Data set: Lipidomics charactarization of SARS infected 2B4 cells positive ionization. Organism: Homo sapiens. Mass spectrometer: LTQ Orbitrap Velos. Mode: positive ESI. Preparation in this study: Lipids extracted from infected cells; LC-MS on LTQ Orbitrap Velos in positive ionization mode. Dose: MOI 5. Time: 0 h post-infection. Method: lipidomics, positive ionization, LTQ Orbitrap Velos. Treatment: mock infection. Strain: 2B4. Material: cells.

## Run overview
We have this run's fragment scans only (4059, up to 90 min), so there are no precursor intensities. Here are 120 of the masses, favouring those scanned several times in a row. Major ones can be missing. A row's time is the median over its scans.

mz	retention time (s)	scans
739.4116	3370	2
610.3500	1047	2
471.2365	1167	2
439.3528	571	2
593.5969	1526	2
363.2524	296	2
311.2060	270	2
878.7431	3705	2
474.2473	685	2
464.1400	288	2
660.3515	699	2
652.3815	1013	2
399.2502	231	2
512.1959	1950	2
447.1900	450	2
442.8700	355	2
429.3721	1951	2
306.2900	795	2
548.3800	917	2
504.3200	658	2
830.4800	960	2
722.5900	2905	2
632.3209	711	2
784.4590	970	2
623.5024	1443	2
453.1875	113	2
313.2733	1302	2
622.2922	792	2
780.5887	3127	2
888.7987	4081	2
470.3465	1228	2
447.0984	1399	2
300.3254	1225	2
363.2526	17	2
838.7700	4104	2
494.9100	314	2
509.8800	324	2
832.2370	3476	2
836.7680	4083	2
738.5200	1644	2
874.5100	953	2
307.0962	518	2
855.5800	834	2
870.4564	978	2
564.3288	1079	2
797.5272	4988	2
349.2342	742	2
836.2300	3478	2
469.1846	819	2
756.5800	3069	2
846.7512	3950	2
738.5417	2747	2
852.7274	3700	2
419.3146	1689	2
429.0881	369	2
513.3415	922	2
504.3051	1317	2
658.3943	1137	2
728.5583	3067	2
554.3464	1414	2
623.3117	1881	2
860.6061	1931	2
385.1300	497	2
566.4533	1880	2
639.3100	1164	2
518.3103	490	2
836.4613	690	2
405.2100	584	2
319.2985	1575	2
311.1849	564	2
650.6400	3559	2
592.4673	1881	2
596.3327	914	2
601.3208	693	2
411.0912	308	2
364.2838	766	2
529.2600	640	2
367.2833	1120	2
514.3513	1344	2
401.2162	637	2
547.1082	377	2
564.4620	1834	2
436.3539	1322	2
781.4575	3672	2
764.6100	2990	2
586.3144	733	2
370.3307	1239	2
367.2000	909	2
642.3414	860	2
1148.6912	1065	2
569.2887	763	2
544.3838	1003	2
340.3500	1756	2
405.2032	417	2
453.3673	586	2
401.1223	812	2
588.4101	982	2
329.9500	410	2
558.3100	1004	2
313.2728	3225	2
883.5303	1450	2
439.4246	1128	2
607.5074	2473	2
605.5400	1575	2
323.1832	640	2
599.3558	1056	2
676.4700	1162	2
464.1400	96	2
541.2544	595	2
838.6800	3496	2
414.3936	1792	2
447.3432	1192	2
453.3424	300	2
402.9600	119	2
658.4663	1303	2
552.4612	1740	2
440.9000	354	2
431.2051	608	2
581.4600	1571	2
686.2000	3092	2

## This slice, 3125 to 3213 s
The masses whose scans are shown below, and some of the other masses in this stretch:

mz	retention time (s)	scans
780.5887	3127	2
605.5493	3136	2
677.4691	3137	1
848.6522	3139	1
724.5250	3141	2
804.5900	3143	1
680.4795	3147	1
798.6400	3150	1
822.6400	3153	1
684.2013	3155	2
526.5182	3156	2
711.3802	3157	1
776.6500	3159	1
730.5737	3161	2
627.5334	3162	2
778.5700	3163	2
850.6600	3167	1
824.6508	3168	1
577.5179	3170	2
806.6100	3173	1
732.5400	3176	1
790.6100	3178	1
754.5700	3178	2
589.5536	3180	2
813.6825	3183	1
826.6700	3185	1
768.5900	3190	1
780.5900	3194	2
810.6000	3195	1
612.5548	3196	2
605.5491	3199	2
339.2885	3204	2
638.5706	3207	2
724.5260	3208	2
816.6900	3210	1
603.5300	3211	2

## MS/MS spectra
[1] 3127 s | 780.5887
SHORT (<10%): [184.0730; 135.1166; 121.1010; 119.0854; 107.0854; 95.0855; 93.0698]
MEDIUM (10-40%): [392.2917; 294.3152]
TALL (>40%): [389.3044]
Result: The ion is C45H83NO7P+. Class: Glycerophospholipids.
Fragment ions: 392.2917 = C20H43NO4P+ | 389.3044 = C25H41O3+ | 294.3152 = C20H40N+ | 184.0730 = C5H15NO4P+ | 135.1166 = C10H15+ | 121.1010 = C9H13+ | 119.0854 = C9H11+ | 107.0854 = C8H11+ | 95.0855 = C7H11+ | 93.0698 = C7H9+

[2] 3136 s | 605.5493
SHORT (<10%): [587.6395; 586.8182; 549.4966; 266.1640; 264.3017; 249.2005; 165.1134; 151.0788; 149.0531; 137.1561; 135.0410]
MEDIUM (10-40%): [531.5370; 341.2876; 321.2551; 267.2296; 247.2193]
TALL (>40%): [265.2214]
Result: Ion formula probably C39H73O4+. A better scan would help confirm this.

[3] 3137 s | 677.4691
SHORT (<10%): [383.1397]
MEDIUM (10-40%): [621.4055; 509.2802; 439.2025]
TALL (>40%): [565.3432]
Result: Ion formula probably C43H66O4P+.
Fragment ions: 621.4055 = C39H58O4P+ | 565.3432 = C35H50O4P+ | 509.2802 = C31H42O4P+ | 439.2025 = C26H32O4P+ | 383.1397 = C22H24O4P+

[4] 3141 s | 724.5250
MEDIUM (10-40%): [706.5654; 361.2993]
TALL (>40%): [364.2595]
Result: The ion is C41H75NO7P+. Class: Glycerophospholipids. A better scan would help confirm this.
Fragment ions: 364.2595 = C18H39NO4P+

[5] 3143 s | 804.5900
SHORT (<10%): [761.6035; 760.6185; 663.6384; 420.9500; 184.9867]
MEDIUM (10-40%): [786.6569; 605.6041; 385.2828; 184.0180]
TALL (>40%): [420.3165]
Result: The ion is C47H83NO7P+. A better scan would help confirm this.

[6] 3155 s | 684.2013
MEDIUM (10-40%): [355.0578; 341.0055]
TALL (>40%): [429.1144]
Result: Reads as siloxane background ion. A better scan would help confirm this.

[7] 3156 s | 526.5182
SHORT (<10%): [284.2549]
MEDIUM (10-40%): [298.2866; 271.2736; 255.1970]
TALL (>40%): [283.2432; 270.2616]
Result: The ion is C33H68NO3+. A better scan would help confirm this.

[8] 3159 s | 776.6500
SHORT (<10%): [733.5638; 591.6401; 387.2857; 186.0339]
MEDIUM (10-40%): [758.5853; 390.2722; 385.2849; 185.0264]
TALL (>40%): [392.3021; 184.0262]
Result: Ion formula probably C44H91NO7P+. A better scan would help confirm this. Some main peaks are unassigned, so the spectrum may be mixed.

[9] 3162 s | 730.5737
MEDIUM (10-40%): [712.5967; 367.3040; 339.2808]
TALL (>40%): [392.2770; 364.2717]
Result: Ion formula probably C41H81NO7P+. Class: Glycerophospholipids. A better scan would help confirm this.

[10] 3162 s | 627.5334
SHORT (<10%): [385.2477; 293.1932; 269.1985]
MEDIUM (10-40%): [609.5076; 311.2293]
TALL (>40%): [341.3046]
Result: Ion formula probably C41H71O4+.
Fragment ions: 341.3046 = C21H41O3+

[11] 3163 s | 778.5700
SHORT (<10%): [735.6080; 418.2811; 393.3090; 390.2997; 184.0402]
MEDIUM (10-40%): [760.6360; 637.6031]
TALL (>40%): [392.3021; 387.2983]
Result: The ion is C45H81NO7P+.

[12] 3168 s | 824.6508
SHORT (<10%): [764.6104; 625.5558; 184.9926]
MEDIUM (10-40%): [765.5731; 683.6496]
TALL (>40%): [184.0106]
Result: Ion formula probably C48H91NO7P+. A better scan would help confirm this. Some main peaks are unassigned, so the spectrum may be mixed.

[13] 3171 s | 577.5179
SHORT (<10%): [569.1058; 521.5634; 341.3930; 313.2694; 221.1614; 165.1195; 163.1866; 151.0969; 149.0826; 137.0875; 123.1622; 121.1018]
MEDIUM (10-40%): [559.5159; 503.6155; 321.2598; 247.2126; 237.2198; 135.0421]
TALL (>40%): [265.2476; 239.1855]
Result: Ion formula probably C37H69O4+. Some main peaks are unassigned, so the spectrum may be mixed.

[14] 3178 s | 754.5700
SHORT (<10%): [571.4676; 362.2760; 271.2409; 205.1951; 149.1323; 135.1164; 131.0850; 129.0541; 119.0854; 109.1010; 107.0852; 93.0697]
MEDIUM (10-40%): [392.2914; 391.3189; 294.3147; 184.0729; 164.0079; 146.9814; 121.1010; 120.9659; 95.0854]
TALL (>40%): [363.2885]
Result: The ion is C43H81NO7P+. Class: Glycerophospholipids.
Fragment ions: 392.2914 = C20H43NO4P+ | 391.3189 = C25H43O3+ | 363.2885 = C23H39O3+ | 294.3147 = C20H40N+ | 271.2409 = C20H31+ | 205.1951 = C15H25+ | 184.0729 = C5H15NO4P+ | 149.1323 = C11H17+ | 135.1164 = C10H15+ | 131.0850 = C10H11+ | 129.0541 = C6H9O3+ | 121.1010 = C9H13+ | 119.0854 = C9H11+ | 109.1010 = C8H13+ | 107.0852 = C8H11+ | 95.0854 = C7H11+ | 93.0697 = C7H9+

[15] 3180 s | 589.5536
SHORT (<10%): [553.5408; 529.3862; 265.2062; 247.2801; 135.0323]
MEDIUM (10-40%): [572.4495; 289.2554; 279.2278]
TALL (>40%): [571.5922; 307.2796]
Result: The ion is C39H73O3+. A better scan would help confirm this. Some main peaks are unassigned, so the spectrum may be mixed.

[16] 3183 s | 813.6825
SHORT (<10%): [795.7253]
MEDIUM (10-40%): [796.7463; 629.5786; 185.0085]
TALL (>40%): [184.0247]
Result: Ion formula probably C47H94N2O6P+. A better scan would help confirm this.

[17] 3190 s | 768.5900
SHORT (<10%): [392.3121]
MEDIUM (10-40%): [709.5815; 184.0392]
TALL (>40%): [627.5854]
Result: Ion formula probably C44H83NO7P+. A better scan would help confirm this.
Fragment ions: 184.0392 = C11H6NO2+

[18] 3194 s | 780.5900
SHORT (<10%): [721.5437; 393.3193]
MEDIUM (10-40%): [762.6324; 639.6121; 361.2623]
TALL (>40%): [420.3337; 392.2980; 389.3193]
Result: Ion formula probably C45H83NO7P+. A better scan would help confirm this.

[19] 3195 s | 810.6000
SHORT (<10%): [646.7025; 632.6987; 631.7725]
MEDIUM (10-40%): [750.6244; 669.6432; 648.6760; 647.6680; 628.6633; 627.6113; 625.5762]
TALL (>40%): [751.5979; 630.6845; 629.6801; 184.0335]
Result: Ion formula probably C46H85NO8P+.

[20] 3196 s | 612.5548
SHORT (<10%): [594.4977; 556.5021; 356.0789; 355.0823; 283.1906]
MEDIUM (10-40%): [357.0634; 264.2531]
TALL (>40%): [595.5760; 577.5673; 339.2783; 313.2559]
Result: The ion is C37H74NO5+. A better scan would help confirm this. Some main peaks are unassigned, so the spectrum may be mixed.

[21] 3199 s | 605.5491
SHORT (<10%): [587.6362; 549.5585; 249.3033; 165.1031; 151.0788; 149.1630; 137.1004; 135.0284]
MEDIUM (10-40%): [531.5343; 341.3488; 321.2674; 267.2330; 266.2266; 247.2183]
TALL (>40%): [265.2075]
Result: The ion is C39H73O4+. A better scan would help confirm this.

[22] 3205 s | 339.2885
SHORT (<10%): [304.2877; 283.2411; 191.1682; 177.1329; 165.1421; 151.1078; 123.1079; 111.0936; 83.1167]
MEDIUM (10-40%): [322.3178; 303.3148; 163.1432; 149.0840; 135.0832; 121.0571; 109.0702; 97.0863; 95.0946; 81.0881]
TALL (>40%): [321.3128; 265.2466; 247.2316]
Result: Ion formula probably C21H39O3+. Some main peaks are unassigned, so the spectrum may be mixed.

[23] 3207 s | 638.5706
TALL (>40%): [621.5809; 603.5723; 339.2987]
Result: Ion formula probably C39H76NO5+. Some main peaks are unassigned, so the spectrum may be mixed.

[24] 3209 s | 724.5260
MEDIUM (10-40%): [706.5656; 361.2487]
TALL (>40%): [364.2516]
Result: The ion is C41H75NO7P+. Class: Glycerophospholipids. A better scan would help confirm this.
Fragment ions: 361.2487 = C19H38O4P+

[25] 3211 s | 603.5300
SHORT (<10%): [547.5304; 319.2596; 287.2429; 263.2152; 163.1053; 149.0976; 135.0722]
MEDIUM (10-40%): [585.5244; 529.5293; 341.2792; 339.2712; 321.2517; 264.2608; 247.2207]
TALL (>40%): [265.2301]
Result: Ion formula probably C39H71O4+. A better scan would help confirm this. Some main peaks are unassigned, so the spectrum may be mixed.

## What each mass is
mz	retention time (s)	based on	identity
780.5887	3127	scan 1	C45H83NO7P+
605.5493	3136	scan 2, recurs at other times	tentatively C39H73O4+ (perhaps background, or a peak's tail)
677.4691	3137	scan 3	tentatively C43H66O4P+
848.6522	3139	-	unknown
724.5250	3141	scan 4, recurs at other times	probably C41H75NO7P+ (perhaps background, or a peak's tail)
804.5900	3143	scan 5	probably C47H83NO7P+
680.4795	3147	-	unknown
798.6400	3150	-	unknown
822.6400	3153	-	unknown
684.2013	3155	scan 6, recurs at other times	probably a siloxane background ion (perhaps background, or a peak's tail)
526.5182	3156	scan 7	probably C33H68NO3+
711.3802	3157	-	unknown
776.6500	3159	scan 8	tentatively C44H91NO7P+ (the spectrum may be mixed)
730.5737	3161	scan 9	tentatively C41H81NO7P+
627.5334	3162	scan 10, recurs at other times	tentatively C41H71O4+ (perhaps background, or a peak's tail)
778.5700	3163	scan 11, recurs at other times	probably C45H81NO7P+ (perhaps background, or a peak's tail)
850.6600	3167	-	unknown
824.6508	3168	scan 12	tentatively C48H91NO7P+ (the spectrum may be mixed)
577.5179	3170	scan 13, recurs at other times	tentatively C37H69O4+ (the spectrum may be mixed) (perhaps background, or a peak's tail)
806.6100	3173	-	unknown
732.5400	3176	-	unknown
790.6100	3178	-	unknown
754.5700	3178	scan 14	C43H81NO7P+
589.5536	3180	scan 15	probably C39H73O3+ (the spectrum may be mixed)
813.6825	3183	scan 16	tentatively C47H94N2O6P+
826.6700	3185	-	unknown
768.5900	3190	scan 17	tentatively C44H83NO7P+
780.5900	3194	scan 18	tentatively C45H83NO7P+
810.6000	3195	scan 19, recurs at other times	tentatively C46H85NO8P+ (perhaps background, or a peak's tail)
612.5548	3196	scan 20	probably C37H74NO5+ (the spectrum may be mixed)
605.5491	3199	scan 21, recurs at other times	probably C39H73O4+ (perhaps background, or a peak's tail)
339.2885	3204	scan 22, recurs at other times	tentatively C21H39O3+ (the spectrum may be mixed) (perhaps background, or a peak's tail)
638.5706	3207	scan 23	tentatively C39H76NO5+ (the spectrum may be mixed)
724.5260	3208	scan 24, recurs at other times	probably C41H75NO7P+ (perhaps background, or a peak's tail)
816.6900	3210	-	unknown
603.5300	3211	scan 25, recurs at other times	tentatively C39H71O4+ (the spectrum may be mixed) (perhaps background, or a peak's tail)